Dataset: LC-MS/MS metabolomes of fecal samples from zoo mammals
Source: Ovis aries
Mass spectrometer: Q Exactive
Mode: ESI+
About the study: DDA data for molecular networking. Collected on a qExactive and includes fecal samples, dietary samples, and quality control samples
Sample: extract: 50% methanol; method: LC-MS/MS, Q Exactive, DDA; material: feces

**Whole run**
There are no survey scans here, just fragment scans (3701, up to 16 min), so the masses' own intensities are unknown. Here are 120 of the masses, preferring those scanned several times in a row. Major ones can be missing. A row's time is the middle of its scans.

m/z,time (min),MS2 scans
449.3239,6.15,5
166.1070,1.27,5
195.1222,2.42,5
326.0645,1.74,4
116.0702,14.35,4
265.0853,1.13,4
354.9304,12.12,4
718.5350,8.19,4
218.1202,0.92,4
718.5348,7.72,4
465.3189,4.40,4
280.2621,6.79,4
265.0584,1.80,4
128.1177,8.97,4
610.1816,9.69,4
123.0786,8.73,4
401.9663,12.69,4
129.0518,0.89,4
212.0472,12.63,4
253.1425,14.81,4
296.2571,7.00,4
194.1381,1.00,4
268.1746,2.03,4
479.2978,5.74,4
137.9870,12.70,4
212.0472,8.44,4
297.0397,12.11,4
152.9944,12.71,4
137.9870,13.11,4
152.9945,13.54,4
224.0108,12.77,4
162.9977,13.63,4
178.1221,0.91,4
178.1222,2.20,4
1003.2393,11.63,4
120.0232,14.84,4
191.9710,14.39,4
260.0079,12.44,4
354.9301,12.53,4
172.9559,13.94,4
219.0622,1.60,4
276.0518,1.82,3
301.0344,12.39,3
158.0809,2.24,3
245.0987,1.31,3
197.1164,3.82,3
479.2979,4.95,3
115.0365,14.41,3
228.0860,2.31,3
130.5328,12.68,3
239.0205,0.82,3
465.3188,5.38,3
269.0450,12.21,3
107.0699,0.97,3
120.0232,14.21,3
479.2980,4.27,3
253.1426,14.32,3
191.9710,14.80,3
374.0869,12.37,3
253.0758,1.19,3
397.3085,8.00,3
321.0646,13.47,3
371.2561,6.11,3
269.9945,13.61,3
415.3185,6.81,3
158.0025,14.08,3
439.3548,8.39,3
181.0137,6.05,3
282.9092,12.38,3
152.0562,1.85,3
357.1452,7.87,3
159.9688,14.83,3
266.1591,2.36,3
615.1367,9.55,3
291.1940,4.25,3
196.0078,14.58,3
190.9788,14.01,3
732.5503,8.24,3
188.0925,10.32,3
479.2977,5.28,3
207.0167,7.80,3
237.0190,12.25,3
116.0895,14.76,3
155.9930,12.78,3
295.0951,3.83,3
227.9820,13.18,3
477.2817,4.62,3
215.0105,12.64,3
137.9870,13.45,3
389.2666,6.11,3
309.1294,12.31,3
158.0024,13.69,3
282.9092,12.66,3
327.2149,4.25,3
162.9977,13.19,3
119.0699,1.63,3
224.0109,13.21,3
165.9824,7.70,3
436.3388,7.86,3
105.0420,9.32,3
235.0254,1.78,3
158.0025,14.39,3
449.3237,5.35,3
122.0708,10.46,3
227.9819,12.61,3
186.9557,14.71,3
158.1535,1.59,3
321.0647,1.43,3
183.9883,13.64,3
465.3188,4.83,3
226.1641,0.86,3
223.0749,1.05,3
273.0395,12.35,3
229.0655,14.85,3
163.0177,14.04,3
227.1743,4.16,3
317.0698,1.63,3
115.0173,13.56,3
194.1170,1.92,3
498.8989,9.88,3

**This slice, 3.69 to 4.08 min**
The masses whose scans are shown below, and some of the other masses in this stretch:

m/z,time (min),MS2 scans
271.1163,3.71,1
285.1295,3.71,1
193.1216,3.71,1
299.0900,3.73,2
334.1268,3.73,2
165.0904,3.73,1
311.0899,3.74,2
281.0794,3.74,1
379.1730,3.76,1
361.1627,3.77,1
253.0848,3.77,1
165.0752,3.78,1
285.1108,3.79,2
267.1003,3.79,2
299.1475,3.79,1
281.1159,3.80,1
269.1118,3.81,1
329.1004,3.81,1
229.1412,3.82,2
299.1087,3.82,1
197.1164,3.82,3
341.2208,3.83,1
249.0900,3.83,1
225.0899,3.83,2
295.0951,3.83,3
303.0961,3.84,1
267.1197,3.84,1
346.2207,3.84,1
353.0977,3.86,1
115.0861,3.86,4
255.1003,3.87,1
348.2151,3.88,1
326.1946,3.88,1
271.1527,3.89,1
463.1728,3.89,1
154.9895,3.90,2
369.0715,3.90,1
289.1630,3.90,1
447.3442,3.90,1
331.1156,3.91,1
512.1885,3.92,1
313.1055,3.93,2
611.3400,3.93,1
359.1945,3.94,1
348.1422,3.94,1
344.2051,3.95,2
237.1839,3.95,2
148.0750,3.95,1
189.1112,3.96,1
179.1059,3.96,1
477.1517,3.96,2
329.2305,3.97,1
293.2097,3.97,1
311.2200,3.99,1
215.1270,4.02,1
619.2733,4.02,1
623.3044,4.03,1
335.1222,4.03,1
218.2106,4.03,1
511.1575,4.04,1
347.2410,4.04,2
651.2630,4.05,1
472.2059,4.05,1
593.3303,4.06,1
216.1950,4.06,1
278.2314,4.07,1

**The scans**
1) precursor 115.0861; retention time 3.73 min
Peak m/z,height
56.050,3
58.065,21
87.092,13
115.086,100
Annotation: [M+H]+ of C5H10N2O; best candidate, uncertain: 1,3-Dimethyl-2-imidazolidinone, CN1CCN(C)C1=O. Estimated probability 0.68.
Structure candidates for C5H10N2O [M+H]+, most likely first: 1,3-Dimethyl-2-imidazolidinone, CN1CCN(C)C1=O (68%); 1-methylpiperazin-2-one, CN1CCNCC1=O (7%); none of these (25%)
Peak formulas, by exact mass: 56.050 = C3H6N+ loss of C2H5NO; 58.065 = C3H8N+ loss of C2H3NO; 87.092 = C4H11N2+ loss of CO; 115.086 = precursor

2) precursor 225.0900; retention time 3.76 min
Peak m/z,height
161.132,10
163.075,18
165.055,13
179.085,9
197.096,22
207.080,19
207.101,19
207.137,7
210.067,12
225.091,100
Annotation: The ion is C15H13O2+.

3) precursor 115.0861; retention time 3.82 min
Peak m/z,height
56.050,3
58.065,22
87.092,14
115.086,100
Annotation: [M+H]+ of C5H10N2O; best candidate, uncertain: 1,3-Dimethyl-2-imidazolidinone, CN1CCN(C)C1=O. Estimated probability 0.68.
Structure candidates for C5H10N2O [M+H]+, most likely first: 1,3-Dimethyl-2-imidazolidinone, CN1CCN(C)C1=O (68%); 1-methylpiperazin-2-one, CN1CCNCC1=O (7%); none of these (25%)
Peak formulas, by exact mass: 56.050 = C3H6N+ loss of C2H5NO; 58.065 = C3H8N+ loss of C2H3NO; 87.092 = C4H11N2+ loss of CO; 115.086 = precursor

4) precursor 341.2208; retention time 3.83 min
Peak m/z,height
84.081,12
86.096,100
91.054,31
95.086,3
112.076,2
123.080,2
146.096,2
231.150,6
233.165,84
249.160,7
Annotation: Likely formula C21H28N2O2 ([M+H]+, ion C21H29N2O2+). Estimated probability 0.88.
Peak formulas, by exact mass: 84.081 = C5H10N+; 86.096 = C5H12N+; 91.054 = C7H7+; 231.150 = C14H19N2O+; 233.165 = C14H21N2O+; 249.160 = C14H21N2O2+ loss of C7H8

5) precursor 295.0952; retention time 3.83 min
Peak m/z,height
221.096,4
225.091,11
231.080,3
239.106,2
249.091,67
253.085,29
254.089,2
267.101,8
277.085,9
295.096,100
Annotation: The ion is C18H15O4+. Estimated probability 1.00.
Peak formulas, by exact mass: 221.096 = C16H13O+ loss of C2H2O3; 225.091 = C15H13O2+ loss of C3H2O2; 231.080 = C17H11O+ loss of CH2O2 + H2O; 249.091 = C17H13O2+ loss of CH2O2; 253.085 = C16H13O3+ loss of C2H2O; 267.101 = C17H15O3+ loss of CO; 277.085 = C18H13O3+ loss of H2O; 295.096 = precursor

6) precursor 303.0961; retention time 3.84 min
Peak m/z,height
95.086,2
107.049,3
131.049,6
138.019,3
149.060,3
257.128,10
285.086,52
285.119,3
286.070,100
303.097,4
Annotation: Likely formula C15H14N2O5 ([M+H]+, ion C15H15N2O5+). Estimated probability 0.84.
Peak formulas, by exact mass: 131.049 = C9H7O+; 285.086 = C15H13N2O4+ loss of H2O; 286.070 = C15H12NO5+ loss of NH3; 303.097 = precursor

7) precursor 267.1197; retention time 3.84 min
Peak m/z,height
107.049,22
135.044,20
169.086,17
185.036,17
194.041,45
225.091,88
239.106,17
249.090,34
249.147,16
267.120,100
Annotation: Small ions: 169.086 C9H13O3+. Formula: undetermined. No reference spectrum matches.

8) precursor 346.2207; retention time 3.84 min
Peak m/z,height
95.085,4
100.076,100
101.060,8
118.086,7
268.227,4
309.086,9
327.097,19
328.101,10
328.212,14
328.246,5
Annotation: Tentative composition C17H32NO6+. Estimated probability 0.83.
Peak formulas, by exact mass: 100.076 = C5H10NO+; 101.060 = C5H9O2+; 118.086 = C5H12NO2+; 328.212 = C17H30NO5+ loss of H2O

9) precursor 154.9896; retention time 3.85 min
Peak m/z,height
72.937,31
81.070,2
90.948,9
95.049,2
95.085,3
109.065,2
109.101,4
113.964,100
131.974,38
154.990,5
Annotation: Likely inorganic or metal-containing ion. Estimated probability 0.80.

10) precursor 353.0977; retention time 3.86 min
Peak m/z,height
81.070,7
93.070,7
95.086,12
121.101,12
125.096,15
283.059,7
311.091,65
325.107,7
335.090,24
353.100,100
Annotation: Tentative composition C18H18NaO6+. Estimated probability 0.83.
Structure candidates for C18H18O6 [M+Na]+, most likely first: 5,7,4'-trihydroxy-3'-methoxy-6,8-dimethylflavanone, COc1cc(C2CC(=O)c3c(O)c(C)c(O)c(C)c3O2)ccc1O (5%); COc1cc2c(c(OC)c1OC)C(c1ccc(O)cc1)CC(=O)O2 (4%); COc1ccc(O)c(C2CC(=O)c3c(O)c(C)c(O)c(C)c3O2)c1 (3%); none of these (88%)
Peak formulas, by exact mass: 81.070 = C6H9+; 93.070 = C7H9+; 95.086 = C7H11+; 121.101 = C9H13+; 125.096 = C8H13O+; 283.059 = C16H11O5+; 311.091 = C18H15O5+; 353.100 = precursor

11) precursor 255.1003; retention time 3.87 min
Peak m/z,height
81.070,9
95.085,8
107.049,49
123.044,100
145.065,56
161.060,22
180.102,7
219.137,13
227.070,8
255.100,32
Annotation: The ion is C16H15O3+. Estimated probability 1.00.
Peak formulas, by exact mass: 81.070 = C6H9+; 107.049 = C7H7O+; 123.044 = C7H7O2+; 145.065 = C10H9O+; 161.060 = C10H9O2+ loss of C6H6O; 227.070 = C14H11O3+ loss of C2H4; 255.100 = precursor

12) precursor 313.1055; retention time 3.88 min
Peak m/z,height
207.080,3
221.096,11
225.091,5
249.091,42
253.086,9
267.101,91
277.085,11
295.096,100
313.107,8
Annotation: The ion is C18H17O5+. Estimated probability 1.00.
Peak formulas, by exact mass: 221.096 = C16H13O+ loss of C2H4O4; 225.091 = C15H13O2+ loss of C3H4O3; 249.091 = C17H13O2+ loss of CH2O2 + H2O; 253.086 = C16H13O3+ loss of C2H4O2; 267.101 = C17H15O3+ loss of CH2O2; 277.085 = C18H13O3+ loss of 2 H2O; 295.096 = C18H15O4+ loss of H2O; 313.107 = precursor

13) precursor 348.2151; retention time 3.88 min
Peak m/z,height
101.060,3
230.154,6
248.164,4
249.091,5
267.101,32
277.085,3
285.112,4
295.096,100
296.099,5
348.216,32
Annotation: Tentative composition C20H30NO4+. This scan alone may not settle the call. Much of the strong signal is not assigned to this ion.

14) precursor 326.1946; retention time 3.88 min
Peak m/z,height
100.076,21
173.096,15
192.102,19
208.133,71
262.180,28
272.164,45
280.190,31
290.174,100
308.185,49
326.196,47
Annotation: The ion is C17H28NO5+. Estimated probability 0.99.
Peak formulas, by exact mass: 100.076 = C5H10NO+; 173.096 = C12H13O+; 192.102 = C11H14NO2+; 208.133 = C12H18NO2+; 262.180 = C16H24NO2+ loss of CH2O2 + H2O; 272.164 = C17H22NO2+ loss of 3 H2O; 280.190 = C16H26NO3+ loss of CH2O2; 290.174 = C17H24NO3+ loss of 2 H2O; 308.185 = C17H26NO4+ loss of H2O; 326.196 = precursor

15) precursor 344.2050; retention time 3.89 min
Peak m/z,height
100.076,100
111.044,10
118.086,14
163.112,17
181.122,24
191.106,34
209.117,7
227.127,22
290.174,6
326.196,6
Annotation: Likely formula C17H29NO6 ([M+H]+, ion C17H30NO6+). Estimated probability 0.73.
Peak formulas, by exact mass: 100.076 = C5H10NO+; 111.044 = C6H7O2+; 118.086 = C5H12NO2+; 163.112 = C11H15O+; 181.122 = C11H17O2+; 209.117 = C12H17O3+; 227.127 = C12H19O4+; 290.174 = C17H24NO3+ loss of 3 H2O; 326.196 = C17H28NO5+ loss of H2O

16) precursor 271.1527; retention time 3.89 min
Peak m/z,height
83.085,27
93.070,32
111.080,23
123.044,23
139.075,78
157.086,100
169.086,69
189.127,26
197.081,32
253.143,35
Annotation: The ion is C14H23O5+. Estimated probability 0.93.
Peak formulas, by exact mass: 83.085 = C6H11+; 93.070 = C7H9+; 111.080 = C7H11O+; 123.044 = C7H7O2+; 139.075 = C8H11O2+; 157.086 = C8H13O3+; 169.086 = C9H13O3+; 189.127 = C13H17O+; 197.081 = C10H13O4+ loss of C4H10O; 253.143 = C14H21O4+ loss of H2O

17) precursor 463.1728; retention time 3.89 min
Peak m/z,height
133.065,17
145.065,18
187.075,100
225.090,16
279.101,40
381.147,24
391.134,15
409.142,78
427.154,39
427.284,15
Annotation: Tentative composition C27H27O7+. Estimated probability 0.78.
Peak formulas, by exact mass: 133.065 = C9H9O+; 145.065 = C10H9O+; 187.075 = C12H11O2+; 225.090 = C15H13O2+; 279.101 = C18H15O3+; 381.147 = C26H21O3+; 409.142 = C27H21O4+ loss of 3 H2O; 427.154 = C27H23O5+ loss of 2 H2O

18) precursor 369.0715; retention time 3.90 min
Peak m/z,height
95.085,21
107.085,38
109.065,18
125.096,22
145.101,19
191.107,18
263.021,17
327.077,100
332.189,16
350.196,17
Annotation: Small ions: 145.101 C11H13+, 125.096 C8H13O+, 109.065 C7H9O+, 107.085 C8H11+, 95.085 C7H11+. Formula: undetermined. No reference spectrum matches.

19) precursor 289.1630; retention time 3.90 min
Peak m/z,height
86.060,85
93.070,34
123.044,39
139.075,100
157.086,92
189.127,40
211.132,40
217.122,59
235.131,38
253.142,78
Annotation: Tentative composition C14H25O6+. Estimated probability 0.63.
Structure candidates for C14H24O6 [M+H]+, most likely first: 3,10-dihydroxy-4,9-dimethyldodec-6-enedioic acid, CC(CC=CCC(C)C(O)CC(=O)O)C(O)CC(=O)O (26%); none of these (74%)
Peak formulas, by exact mass: 93.070 = C7H9+; 123.044 = C7H7O2+; 139.075 = C8H11O2+; 157.086 = C8H13O3+; 189.127 = C13H17O+; 211.132 = C12H19O3+ loss of C2H6O3; 217.122 = C14H17O2+; 253.142 = C14H21O4+ loss of 2 H2O

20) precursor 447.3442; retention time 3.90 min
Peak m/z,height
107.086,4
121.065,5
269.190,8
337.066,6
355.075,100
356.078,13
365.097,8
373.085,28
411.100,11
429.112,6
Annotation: Tentative composition C28H47O4+. This scan alone may not settle the call. Much of the strong signal is not assigned to this ion.

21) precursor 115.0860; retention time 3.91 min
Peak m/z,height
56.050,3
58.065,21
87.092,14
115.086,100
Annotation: [M+H]+ of C5H10N2O; best candidate, uncertain: 1,3-Dimethyl-2-imidazolidinone, CN1CCN(C)C1=O. Estimated probability 0.68.
Structure candidates for C5H10N2O [M+H]+, most likely first: 1,3-Dimethyl-2-imidazolidinone, CN1CCN(C)C1=O (68%); 1-methylpiperazin-2-one, CN1CCNCC1=O (7%); none of these (25%)
Peak formulas, by exact mass: 56.050 = C3H6N+ loss of C2H5NO; 58.065 = C3H8N+ loss of C2H3NO; 87.092 = C4H11N2+ loss of CO; 115.086 = precursor

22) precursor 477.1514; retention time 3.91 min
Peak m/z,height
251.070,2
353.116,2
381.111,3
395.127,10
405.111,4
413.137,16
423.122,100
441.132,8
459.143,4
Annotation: Likely formula C27H24O8 ([M+H]+, ion C27H25O8+). Estimated probability 0.90.
Peak formulas, by exact mass: 395.127 = C26H19O4+; 413.137 = C26H21O5+ loss of CH2O2 + H2O; 423.122 = C27H19O5+ loss of 3 H2O; 441.132 = C27H21O6+ loss of 2 H2O

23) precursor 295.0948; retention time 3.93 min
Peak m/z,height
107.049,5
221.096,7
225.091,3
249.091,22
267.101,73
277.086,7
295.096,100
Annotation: The ion is C18H15O4+. Estimated probability 1.00.
Peak formulas, by exact mass: 107.049 = C7H7O+; 221.096 = C16H13O+ loss of C2H2O3; 225.091 = C15H13O2+ loss of C3H2O2; 249.091 = C17H13O2+ loss of CH2O2; 267.101 = C17H15O3+ loss of CO; 277.086 = C18H13O3+ loss of H2O; 295.096 = precursor

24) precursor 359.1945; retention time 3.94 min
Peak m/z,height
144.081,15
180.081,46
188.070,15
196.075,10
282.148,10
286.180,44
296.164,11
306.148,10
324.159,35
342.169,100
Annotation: Likely formula C20H26N2O4 ([M+H]+, ion C20H27N2O4+). Estimated probability 0.87.
Structure candidates for C20H26N2O4 [M+H]+, most likely first: O=C(O)CCCCCCCC1NC(C(=O)O)Cc2c1[nH]c1ccccc21 (in silico) (17%); none of these (83%)
Peak formulas, by exact mass: 144.081 = C10H10N+; 180.081 = C13H10N+; 188.070 = C11H10NO2+; 196.075 = C13H10NO+; 282.148 = C18H20NO2+ loss of C2H7NO2; 286.180 = C18H24NO2+ loss of C2H3NO2; 296.164 = C19H22NO2+ loss of CH5NO2; 306.148 = C20H20NO2+ loss of 2 H2O + NH3; 324.159 = C20H22NO3+ loss of H2O + NH3; 342.169 = C20H24NO4+ loss of NH3

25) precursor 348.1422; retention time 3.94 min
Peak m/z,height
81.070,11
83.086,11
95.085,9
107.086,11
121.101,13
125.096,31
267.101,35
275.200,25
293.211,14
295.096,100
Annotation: Likely formula C18H18O6 ([M+NH4]+, ion C18H22NO6+). Estimated probability 0.87.
Peak formulas, by exact mass: 81.070 = C6H9+; 83.086 = C6H11+; 95.085 = C7H11+; 107.086 = C8H11+; 121.101 = C9H13+; 125.096 = C8H13O+; 267.101 = C17H15O3+; 295.096 = C18H15O4+ loss of 2 H2O + NH3

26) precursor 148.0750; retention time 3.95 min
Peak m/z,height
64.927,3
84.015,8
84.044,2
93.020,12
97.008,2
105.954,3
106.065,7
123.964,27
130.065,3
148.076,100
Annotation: Likely formula C9H9NO ([M+H]+, ion C9H10NO+).

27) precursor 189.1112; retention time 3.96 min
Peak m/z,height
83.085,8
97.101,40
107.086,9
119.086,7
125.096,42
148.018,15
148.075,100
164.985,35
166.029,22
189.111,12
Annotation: The ion is C9H17O4+. This scan alone may not settle the call.

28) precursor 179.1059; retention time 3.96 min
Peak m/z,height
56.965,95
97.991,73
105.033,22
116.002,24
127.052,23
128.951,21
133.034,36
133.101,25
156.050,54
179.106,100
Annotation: Likely formula C11H14O2 ([M+H]+, ion C11H15O2+). Much of the strong signal is not assigned to this ion.

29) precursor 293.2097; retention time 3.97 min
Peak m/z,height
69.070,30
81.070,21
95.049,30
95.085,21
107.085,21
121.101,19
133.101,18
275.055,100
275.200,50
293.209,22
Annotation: The ion is C18H29O3+. Estimated probability 1.00.
Peak formulas, by exact mass: 69.070 = C5H9+; 81.070 = C6H9+; 95.049 = C6H7O+; 95.085 = C7H11+; 107.085 = C8H11+; 121.101 = C9H13+; 133.101 = C10H13+; 275.200 = C18H27O2+ loss of H2O; 293.209 = precursor

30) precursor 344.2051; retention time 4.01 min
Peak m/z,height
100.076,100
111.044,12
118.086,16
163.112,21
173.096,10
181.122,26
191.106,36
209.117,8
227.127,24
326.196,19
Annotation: Likely formula C17H29NO6 ([M+H]+, ion C17H30NO6+). Estimated probability 0.72.
Peak formulas, by exact mass: 100.076 = C5H10NO+; 111.044 = C6H7O2+; 118.086 = C5H12NO2+; 163.112 = C11H15O+; 173.096 = C12H13O+; 181.122 = C11H17O2+; 209.117 = C12H17O3+; 227.127 = C12H19O4+; 326.196 = C17H28NO5+ loss of H2O

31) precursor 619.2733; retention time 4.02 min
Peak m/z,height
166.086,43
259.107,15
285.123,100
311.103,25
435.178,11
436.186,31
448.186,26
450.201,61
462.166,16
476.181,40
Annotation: Likely formula C33H38N4O8 ([M+H]+, ion C33H39N4O8+). Estimated probability 0.97. Class: Tetrapyrroles and derivatives.
Peak formulas, by exact mass: 166.086 = C9H12NO2+; 259.107 = C14H15N2O3+; 285.123 = C16H17N2O3+; 311.103 = C17H15N2O4+; 436.186 = C24H26N3O5+; 448.186 = C25H26N3O5+; 450.201 = C25H28N3O5+; 462.166 = C25H24N3O6+; 476.181 = C26H26N3O6+

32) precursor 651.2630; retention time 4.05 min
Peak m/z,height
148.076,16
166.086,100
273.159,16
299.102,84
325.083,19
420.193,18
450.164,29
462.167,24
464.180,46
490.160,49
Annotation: Small ions: 166.086 C9H12NO2+. Formula: undetermined. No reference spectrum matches.

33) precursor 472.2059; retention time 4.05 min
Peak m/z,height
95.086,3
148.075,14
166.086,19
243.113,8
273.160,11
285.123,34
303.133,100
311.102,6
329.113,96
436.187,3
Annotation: Tentative composition C24H30N3O7+. Estimated probability 0.59.
Peak formulas, by exact mass: 148.075 = C9H10NO+; 166.086 = C9H12NO2+; 243.113 = C14H15N2O2+; 273.160 = C16H21N2O2+; 285.123 = C16H17N2O3+; 303.133 = C16H19N2O4+; 311.102 = C17H15N2O4+; 329.113 = C17H17N2O5+

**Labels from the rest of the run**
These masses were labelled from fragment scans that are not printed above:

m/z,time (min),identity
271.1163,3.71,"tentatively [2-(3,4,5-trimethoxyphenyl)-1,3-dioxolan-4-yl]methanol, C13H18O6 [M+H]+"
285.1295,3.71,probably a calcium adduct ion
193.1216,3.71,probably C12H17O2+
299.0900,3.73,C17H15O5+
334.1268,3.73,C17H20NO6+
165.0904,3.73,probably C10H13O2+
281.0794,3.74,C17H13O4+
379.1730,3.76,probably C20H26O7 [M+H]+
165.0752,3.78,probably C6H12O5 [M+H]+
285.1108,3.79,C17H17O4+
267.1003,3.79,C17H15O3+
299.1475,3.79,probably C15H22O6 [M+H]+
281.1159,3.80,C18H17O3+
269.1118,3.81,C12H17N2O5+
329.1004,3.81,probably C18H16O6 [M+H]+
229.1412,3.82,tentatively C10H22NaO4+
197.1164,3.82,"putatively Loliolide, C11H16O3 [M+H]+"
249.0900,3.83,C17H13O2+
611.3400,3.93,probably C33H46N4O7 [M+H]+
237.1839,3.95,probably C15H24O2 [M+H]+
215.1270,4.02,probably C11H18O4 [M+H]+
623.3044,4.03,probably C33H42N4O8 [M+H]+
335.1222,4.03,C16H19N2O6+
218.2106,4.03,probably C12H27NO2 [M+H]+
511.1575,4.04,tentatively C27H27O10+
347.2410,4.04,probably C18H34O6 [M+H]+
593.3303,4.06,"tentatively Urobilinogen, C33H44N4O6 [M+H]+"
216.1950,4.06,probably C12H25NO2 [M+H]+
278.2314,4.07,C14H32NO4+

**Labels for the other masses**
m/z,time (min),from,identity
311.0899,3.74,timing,probably [M+H-H2O]+ of the molecule that gives 329.1004 (C18H16O6)
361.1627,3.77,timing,probably [M+H-H2O]+ of the molecule that gives 379.1730 (C20H26O7)
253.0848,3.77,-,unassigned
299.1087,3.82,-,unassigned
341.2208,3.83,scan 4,probably C21H28N2O2 [M+H]+
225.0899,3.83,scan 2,probably C15H13O2+
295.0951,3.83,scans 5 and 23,C18H15O4+
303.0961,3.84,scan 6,probably C15H14N2O5 [M+H]+
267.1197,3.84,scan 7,unassigned
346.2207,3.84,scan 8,tentatively C17H32NO6+
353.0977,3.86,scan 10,tentatively C18H18NaO6+
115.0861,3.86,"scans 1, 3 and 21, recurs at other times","tentatively 1,3-Dimethyl-2-imidazolidinone, C5H10N2O [M+H]+ (perhaps background, or a peak's tail)"
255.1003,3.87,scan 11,C16H15O3+
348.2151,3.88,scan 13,tentatively C20H30NO4+ (the spectrum may be mixed)
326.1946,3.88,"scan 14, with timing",probably [M+H-H2O]+ of the molecule that gives 344.2051 (C17H29NO6)
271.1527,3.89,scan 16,C14H23O5+
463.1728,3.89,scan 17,tentatively C27H27O7+
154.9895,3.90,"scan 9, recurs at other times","probably an inorganic or metal-containing ion (perhaps background, or a peak's tail)"
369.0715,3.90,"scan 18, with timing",probably [M+K]+ of the molecule that gives 348.1422 (C18H18O6)
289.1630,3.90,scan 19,tentatively C14H25O6+
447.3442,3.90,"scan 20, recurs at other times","tentatively C28H47O4+ (the spectrum may be mixed) (perhaps background, or a peak's tail)"
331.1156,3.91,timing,probably [M+H]+ of the molecule that gives 348.1422 (C18H18O6)
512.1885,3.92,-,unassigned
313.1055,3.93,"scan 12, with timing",probably [M+H-H2O]+ of the molecule that gives 348.1422 (C18H18O6)
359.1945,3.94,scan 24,probably C20H26N2O4 [M+H]+
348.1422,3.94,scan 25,probably C18H18O6 [M+NH4]+
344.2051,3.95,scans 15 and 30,probably C17H29NO6 [M+H]+
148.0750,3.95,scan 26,probably C9H9NO [M+H]+
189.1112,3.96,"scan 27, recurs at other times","probably C9H17O4+ (perhaps background, or a peak's tail)"
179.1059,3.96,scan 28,probably C11H14O2 [M+H]+ (the spectrum may be mixed)
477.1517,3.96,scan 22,probably C27H24O8 [M+H]+
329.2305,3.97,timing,probably [M+H-H2O]+ of the molecule that gives 347.2410 (C18H34O6)
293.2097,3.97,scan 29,C18H29O3+
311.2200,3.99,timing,probably [M+H-2H2O]+ of the molecule that gives 347.2410 (C18H34O6)
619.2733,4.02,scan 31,probably C33H38N4O8 [M+H]+
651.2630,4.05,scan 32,unassigned
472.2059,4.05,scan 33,tentatively C24H30N3O7+

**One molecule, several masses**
- At 3.76 min, 2 masses probably come from one molecule, C20H26O7: 379.1730 [M+H]+ and 361.1627 [M+H-H2O]+.
- At 3.81 min, 2 masses probably come from one molecule, C18H16O6: 329.1004 [M+H]+ and 311.0899 [M+H-H2O]+.
- At 3.94 min, 4 masses probably come from one molecule, C18H18O6: 348.1422 [M+NH4]+, 331.1156 [M+H]+, 369.0715 [M+K]+ and 313.1055 [M+H-H2O]+.
- At 3.95 min, 2 masses probably come from one molecule, C17H29NO6: 344.2051 [M+H]+ and 326.1946 [M+H-H2O]+.
- At 4.04 min, 3 masses probably come from one molecule, C18H34O6: 347.2410 [M+H]+, 329.2305 [M+H-H2O]+ and 311.2200 [M+H-2H2O]+.